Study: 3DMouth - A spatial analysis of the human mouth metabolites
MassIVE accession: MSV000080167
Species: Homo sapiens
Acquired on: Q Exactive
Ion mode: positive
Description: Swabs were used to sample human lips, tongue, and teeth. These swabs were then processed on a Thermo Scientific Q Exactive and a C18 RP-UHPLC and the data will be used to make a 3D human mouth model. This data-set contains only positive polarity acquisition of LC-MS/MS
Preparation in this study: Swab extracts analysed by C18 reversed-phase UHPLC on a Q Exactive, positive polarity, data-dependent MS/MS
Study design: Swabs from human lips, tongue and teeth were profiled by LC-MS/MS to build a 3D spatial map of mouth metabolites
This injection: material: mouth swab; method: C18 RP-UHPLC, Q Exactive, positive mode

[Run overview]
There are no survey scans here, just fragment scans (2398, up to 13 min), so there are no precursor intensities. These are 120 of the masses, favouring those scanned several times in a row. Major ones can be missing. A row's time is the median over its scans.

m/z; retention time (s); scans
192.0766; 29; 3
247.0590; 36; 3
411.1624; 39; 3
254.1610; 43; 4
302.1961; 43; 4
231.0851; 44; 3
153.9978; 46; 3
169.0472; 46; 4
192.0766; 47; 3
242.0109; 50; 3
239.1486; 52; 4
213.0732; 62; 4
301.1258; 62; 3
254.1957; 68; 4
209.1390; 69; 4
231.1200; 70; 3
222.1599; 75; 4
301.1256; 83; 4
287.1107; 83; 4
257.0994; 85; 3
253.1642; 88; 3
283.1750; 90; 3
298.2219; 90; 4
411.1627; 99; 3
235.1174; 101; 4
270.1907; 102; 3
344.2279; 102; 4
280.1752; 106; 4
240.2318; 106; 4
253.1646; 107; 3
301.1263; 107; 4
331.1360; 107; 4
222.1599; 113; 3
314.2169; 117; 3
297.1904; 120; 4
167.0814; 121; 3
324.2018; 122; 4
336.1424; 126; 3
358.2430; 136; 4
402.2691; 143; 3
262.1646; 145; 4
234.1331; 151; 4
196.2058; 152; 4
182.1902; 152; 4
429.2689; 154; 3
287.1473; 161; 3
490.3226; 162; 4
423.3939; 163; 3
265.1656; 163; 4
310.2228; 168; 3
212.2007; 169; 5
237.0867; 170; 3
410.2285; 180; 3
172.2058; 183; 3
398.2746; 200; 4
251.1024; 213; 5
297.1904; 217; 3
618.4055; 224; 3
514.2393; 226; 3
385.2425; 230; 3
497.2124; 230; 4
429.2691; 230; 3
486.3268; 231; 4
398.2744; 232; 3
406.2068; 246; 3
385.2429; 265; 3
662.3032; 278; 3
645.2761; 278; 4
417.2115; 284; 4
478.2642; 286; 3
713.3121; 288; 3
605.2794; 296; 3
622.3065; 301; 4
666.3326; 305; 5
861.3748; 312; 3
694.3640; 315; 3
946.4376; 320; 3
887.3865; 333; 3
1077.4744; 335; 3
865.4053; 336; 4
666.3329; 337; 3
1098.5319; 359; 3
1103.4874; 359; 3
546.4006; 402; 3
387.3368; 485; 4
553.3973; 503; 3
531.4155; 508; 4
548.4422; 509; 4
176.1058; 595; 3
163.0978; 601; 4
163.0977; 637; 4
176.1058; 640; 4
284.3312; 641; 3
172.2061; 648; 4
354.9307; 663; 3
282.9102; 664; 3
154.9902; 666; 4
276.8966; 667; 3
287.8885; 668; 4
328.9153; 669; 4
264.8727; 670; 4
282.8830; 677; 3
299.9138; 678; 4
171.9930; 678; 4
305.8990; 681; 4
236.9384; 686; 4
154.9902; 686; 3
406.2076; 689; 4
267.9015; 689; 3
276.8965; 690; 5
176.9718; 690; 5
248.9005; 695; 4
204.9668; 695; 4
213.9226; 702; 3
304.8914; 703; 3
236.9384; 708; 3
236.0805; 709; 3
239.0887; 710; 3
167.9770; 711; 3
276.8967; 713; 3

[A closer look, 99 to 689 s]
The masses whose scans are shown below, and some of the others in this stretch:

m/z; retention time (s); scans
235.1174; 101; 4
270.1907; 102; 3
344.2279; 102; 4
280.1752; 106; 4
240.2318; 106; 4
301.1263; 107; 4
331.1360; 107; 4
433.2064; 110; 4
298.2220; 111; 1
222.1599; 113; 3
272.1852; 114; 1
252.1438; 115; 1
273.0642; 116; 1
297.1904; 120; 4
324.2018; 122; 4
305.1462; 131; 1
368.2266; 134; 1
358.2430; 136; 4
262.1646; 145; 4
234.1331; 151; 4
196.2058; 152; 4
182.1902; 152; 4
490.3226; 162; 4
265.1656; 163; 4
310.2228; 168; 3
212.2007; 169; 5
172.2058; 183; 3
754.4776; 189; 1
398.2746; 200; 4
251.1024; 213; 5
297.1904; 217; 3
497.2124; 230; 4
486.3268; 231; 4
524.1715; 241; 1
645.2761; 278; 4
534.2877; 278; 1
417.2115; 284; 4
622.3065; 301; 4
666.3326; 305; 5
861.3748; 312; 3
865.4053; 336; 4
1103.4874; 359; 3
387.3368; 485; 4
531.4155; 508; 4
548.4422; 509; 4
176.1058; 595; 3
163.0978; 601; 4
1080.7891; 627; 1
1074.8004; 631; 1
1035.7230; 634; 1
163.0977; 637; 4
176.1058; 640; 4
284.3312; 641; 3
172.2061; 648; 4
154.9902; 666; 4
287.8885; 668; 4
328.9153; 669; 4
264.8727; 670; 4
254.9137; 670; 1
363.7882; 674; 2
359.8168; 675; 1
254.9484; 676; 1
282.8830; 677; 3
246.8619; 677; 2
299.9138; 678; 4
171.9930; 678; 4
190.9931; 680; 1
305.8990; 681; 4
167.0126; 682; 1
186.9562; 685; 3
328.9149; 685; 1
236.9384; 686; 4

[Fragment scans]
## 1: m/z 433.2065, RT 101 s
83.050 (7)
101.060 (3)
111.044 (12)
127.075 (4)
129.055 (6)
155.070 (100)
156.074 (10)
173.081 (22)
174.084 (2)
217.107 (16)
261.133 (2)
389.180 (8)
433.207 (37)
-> Tentatively 1,4,7,14,17,20-hexaoxacyclohexacosane-8,13,21,26-tetrone, O=C1CCCCC(=O)OCCOCCOC(=O)CCCCC(=O)OCCOCCO1 (C20H32O10, [M+H]+). (p = 0.67).
Possible structures for C20H32O10 [M+H]+ (probability): 1,4,7,14,17,20-hexaoxacyclohexacosane-8,13,21,26-tetrone, O=C1CCCCC(=O)OCCOCCOC(=O)CCCCC(=O)OCCOCCO1: 0.67 | other: 0.33
Peak assignments: 433.207 C20H33O10+ precursor | 389.180 C18H29O9+ (C2H4O lost) | 217.107 C10H17O5+ | 129.055 C6H9O3+ | 111.044 C6H7O2+ | 83.050 C5H7O+

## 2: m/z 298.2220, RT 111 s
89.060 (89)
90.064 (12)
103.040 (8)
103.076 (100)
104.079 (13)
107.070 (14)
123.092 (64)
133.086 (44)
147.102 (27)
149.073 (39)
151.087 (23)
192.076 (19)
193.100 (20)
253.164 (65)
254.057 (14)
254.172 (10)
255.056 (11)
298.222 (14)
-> Best ion formula, uncertain: C13H32NO6+. This scan alone may not settle the call. (p = 0.73).
Peak assignments: 298.222 C13H32NO6+ precursor | 253.164 C11H25O6+ (C2H7N lost) | 147.102 C7H15O3+ | 107.070 C4H11O3+ | 103.076 C5H11O2+ | 103.040 C4H7O3+ | 89.060 C4H9O2+

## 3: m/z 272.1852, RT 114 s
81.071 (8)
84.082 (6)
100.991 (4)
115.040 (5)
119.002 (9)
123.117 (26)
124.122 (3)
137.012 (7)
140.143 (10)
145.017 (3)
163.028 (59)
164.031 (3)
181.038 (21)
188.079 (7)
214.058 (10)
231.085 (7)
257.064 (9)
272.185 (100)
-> Best ion formula, uncertain: C14H26NO4+. This scan alone may not settle the call.

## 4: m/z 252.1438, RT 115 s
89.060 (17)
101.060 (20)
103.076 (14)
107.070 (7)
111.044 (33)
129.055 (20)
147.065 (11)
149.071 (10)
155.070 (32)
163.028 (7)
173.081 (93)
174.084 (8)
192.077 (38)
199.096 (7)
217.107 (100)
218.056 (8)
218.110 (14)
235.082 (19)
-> [M+NH4]+ of C10H18O6; a weak lead is 6-[2-(2-hydroxyethoxy)ethoxy]-6-oxohexanoic acid, O=C(O)CCCCC(=O)OCCOCCO or something close to it. (p = 0.52).
Possible structures for C10H18O6 [M+NH4]+ (probability): 6-[2-(2-hydroxyethoxy)ethoxy]-6-oxohexanoic acid, O=C(O)CCCCC(=O)OCCOCCO: 0.41 | bis(2-hydroxyethyl) hexanedioate, O=C(CCCCC(=O)OCCO)OCCO: 0.22 | bis(2-hydroxyethyl) 3-methylpentanedioate, CC(CC(=O)OCCO)CC(=O)OCCO: 0.04 | other: 0.33
Peak assignments: 217.107 C10H17O5+ (H2O + NH3 lost) | 199.096 C10H15O4+ (2 H2O + NH3 lost) | 147.065 C6H11O4+ | 129.055 C6H9O3+ | 111.044 C6H7O2+ | 107.070 C4H11O3+ | 103.076 C5H11O2+ | 101.060 C5H9O2+ | 89.060 C4H9O2+

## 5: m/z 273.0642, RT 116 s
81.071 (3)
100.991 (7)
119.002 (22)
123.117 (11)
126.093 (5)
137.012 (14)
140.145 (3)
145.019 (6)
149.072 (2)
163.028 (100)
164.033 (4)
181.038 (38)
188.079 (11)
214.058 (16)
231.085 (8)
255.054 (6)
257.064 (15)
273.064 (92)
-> Ranked ion formulas (unconfirmed): C9H13N4O4S+ 0.09. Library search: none.

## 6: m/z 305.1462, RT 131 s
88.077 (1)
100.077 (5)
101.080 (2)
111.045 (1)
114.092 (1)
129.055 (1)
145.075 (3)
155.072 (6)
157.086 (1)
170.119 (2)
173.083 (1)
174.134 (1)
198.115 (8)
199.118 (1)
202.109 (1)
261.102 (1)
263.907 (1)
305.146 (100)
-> Ion C14H22N2NaO4+, likely [M+Na]+ of C14H22N2O4; structure open. (p = 0.92). Class: Benzene and substituted derivatives. This ion alone may not settle the call.
Peak assignments: 305.146 C14H22N2NaO4+ precursor | 202.109 C9H16NO4+ | 170.119 C9H16NO2+ | 129.055 C6H9O3+ | 114.092 C6H12NO+ | 111.045 C6H7O2+ | 100.077 C5H10NO+ | 88.077 C4H10NO+

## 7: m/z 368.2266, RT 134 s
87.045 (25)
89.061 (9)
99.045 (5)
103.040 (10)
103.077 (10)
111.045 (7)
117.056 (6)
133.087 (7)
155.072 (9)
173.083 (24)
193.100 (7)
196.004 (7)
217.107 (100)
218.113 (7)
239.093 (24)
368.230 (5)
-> Best ion formula, uncertain: C16H34NO8+. This ion alone may not settle the call. Much of the strong signal is not assigned to this ion.

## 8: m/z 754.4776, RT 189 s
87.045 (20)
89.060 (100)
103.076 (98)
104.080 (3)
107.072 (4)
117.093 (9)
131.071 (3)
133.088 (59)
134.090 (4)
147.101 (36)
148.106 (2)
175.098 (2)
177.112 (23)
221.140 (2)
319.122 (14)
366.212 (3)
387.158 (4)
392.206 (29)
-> Composition C33H72NO17+; not identified further. (p = 0.94). Class: Organooxygen compounds.
Peak assignments: 177.112 C8H17O4+ | 147.101 C7H15O3+ | 117.093 C6H13O2+ | 103.076 C5H11O2+ | 89.060 C4H9O2+ | 87.045 C4H7O2+

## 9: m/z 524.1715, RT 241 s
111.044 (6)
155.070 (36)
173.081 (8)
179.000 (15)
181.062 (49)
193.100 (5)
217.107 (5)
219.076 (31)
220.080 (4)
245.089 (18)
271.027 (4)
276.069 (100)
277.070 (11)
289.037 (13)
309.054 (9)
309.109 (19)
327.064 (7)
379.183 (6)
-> Ranked ion formulas (unconfirmed): C26H31NNaO7S+ 0.13. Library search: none.

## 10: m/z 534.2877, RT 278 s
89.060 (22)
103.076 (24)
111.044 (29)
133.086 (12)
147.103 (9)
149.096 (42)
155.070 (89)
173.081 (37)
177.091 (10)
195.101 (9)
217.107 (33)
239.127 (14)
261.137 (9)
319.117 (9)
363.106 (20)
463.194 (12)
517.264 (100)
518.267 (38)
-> The ion is best explained as C21H40N7O9+.
Peak assignments: 517.264 C21H37N6O9+ (NH3 lost) | 319.117 C12H19N2O8+ | 177.091 C11H13O2+ | 149.096 C10H13O+ | 147.103 C7H15O3+ | 111.044 C6H7O2+ | 103.076 C5H11O2+ | 89.060 C4H9O2+

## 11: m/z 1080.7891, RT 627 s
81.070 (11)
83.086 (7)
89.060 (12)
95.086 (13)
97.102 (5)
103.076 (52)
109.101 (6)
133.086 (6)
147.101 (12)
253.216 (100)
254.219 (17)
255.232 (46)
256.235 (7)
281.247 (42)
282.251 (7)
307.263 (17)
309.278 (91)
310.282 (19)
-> Small ions: 97.102 C7H13+, 89.060 C4H9O2+, 83.086 C6H11+. No confident formula. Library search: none.

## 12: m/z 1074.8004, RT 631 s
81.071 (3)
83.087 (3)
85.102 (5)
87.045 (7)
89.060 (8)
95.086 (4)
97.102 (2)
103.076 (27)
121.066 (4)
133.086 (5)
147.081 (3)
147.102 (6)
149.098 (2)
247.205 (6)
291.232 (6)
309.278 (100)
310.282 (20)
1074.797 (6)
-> Small ions: 89.060 C4H9O2+, 87.045 C4H7O2+. No confident formula. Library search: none.

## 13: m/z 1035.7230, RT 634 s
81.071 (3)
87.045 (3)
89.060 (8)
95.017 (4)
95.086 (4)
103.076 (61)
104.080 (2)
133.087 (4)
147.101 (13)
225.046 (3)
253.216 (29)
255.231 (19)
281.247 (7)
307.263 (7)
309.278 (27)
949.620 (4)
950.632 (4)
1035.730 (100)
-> Small ions: 89.060 C4H9O2+, 87.045 C4H7O2+, 81.071 C6H9+. No confident formula. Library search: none.

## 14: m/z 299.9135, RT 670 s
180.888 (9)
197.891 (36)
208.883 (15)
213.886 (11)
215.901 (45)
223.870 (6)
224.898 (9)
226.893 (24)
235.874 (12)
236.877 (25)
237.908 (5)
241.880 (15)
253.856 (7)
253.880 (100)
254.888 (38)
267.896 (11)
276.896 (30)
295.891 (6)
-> Likely inorganic or metal-containing ion. (p = 0.80)

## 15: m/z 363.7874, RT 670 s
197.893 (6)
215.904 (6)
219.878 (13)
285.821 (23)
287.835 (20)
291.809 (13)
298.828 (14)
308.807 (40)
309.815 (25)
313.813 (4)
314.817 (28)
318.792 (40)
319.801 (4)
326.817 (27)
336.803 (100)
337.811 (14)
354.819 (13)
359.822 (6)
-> Likely inorganic or metal-containing ion. (p = 0.80)

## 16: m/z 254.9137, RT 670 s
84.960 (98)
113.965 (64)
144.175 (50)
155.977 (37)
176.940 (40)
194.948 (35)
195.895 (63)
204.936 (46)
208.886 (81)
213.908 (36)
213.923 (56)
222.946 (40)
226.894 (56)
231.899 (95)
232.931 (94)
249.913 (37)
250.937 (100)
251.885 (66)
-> Likely inorganic or metal-containing ion. (p = 0.80)

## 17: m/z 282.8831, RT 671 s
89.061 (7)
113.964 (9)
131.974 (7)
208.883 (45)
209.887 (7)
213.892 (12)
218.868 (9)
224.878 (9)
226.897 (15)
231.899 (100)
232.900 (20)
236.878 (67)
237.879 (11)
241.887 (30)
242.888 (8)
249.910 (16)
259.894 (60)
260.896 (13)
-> Likely inorganic or metal-containing ion. (p = 0.80)

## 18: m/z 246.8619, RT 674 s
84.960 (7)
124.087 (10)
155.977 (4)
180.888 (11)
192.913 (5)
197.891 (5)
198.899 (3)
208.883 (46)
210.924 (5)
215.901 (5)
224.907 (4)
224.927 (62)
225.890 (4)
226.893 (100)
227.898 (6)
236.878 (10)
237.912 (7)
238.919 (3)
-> Likely inorganic or metal-containing ion. (p = 0.80)

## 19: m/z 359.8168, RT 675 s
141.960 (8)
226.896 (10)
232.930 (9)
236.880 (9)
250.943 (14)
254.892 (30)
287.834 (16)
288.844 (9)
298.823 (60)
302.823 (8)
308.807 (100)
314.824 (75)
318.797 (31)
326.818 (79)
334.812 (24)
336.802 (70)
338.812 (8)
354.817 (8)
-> Likely inorganic or metal-containing ion. (p = 0.80)

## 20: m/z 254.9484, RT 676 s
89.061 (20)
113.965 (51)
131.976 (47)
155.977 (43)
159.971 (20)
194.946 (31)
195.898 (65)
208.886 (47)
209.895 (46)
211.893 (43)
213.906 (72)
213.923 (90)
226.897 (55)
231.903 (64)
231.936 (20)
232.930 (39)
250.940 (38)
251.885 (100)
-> Likely inorganic or metal-containing ion. (p = 0.80)

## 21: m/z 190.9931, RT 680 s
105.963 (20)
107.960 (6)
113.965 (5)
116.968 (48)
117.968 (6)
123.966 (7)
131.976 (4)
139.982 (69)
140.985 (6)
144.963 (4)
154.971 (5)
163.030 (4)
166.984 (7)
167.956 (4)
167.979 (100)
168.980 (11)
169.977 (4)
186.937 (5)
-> Likely inorganic or metal-containing ion. (p = 0.80)

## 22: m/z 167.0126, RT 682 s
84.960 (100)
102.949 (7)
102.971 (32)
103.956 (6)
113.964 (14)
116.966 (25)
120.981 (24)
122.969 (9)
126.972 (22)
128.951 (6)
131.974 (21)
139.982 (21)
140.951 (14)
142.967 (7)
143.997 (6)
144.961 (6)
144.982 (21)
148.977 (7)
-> Likely inorganic or metal-containing ion. This scan alone may not settle the call. (p = 0.78)

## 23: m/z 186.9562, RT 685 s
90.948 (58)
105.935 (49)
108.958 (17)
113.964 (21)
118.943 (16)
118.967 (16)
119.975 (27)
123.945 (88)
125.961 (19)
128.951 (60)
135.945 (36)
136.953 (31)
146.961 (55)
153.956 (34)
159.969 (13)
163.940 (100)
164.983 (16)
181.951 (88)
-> Likely inorganic or metal-containing ion. (p = 0.80)

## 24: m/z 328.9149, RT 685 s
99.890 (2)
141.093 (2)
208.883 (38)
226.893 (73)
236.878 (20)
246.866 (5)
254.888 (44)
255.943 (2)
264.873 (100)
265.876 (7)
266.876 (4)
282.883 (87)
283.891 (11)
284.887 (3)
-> Likely inorganic or metal-containing ion. (p = 0.80)

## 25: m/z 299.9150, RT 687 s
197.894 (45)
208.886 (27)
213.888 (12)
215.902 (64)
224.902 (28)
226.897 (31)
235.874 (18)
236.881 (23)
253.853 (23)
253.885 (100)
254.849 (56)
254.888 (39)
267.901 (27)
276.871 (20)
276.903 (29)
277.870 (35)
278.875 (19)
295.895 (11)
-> Likely inorganic or metal-containing ion. (p = 0.80)

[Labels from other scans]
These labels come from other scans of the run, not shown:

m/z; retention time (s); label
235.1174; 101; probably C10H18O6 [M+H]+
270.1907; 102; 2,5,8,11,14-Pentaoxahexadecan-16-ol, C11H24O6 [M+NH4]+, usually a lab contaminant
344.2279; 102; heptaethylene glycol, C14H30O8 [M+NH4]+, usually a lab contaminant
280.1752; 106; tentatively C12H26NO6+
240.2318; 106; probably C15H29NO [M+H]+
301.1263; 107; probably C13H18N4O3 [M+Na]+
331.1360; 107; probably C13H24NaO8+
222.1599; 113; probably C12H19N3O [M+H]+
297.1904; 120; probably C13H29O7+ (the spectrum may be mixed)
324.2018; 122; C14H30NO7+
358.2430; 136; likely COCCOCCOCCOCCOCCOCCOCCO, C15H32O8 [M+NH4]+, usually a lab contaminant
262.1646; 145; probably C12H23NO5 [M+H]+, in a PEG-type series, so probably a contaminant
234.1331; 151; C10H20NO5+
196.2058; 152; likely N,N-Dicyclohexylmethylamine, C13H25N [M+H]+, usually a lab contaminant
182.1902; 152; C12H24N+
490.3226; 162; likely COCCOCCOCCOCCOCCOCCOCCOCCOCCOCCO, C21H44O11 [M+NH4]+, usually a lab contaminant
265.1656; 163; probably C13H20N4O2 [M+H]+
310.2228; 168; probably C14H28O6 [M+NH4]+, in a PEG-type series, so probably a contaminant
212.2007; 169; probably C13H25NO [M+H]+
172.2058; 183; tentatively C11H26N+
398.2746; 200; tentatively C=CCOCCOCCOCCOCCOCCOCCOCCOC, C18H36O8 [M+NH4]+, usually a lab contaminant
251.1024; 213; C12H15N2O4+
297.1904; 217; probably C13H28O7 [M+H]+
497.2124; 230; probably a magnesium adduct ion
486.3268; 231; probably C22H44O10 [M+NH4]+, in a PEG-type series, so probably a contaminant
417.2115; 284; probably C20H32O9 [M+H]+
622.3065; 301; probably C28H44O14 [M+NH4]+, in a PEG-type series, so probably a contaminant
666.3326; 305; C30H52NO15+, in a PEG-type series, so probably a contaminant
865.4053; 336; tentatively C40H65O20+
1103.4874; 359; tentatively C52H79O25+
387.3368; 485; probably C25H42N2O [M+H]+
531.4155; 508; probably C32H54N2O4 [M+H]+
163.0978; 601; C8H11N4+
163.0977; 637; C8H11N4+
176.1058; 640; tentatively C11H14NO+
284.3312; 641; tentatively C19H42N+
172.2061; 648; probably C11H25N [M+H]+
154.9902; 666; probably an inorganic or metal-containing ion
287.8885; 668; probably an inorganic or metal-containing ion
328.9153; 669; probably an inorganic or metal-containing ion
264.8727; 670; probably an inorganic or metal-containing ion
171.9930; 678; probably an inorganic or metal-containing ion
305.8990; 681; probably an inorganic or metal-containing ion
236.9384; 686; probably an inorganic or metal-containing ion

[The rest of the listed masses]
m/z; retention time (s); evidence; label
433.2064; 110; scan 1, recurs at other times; tentatively 1,4,7,14,17,20-hexaoxacyclohexacosane-8,13,21,26-tetrone, C20H32O10 [M+H]+, usually a lab contaminant (perhaps background, or a peak's tail)
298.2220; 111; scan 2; tentatively C13H32NO6+, in a PEG-type series, so probably a contaminant
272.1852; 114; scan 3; tentatively C14H26NO4+
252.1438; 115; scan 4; tentatively 6-[2-(2-hydroxyethoxy)ethoxy]-6-oxohexanoic acid or an isomer, C10H18O6 [M+NH4]+, usually a lab contaminant
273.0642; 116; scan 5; unlabelled
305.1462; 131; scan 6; probably C14H22N2O4 [M+Na]+
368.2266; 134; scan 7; tentatively C16H34NO8+ (the spectrum may be mixed)
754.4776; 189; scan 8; C33H72NO17+, in a PEG-type series, so probably a contaminant
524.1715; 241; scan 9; unlabelled
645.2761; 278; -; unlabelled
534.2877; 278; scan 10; C21H40N7O9+
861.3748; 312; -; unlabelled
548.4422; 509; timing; probably [M+NH4]+ of the molecule that gives 531.4155 (C32H54N2O4)
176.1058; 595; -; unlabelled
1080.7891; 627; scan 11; unlabelled
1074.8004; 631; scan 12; unlabelled
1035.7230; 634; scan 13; unlabelled
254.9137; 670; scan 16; probably an inorganic or metal-containing ion
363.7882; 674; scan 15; probably an inorganic or metal-containing ion
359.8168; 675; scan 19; probably an inorganic or metal-containing ion
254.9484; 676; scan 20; probably an inorganic or metal-containing ion
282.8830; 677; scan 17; probably an inorganic or metal-containing ion
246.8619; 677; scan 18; probably an inorganic or metal-containing ion
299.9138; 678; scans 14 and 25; probably an inorganic or metal-containing ion
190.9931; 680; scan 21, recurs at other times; probably an inorganic or metal-containing ion (perhaps background, or a peak's tail)
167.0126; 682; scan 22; probably an inorganic or metal-containing ion
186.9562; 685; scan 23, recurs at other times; probably an inorganic or metal-containing ion (perhaps background, or a peak's tail)
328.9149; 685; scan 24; probably an inorganic or metal-containing ion

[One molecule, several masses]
- At 508 s, 2 masses probably come from one molecule, C32H54N2O4: 531.4155 [M+H]+ and 548.4422 [M+NH4]+.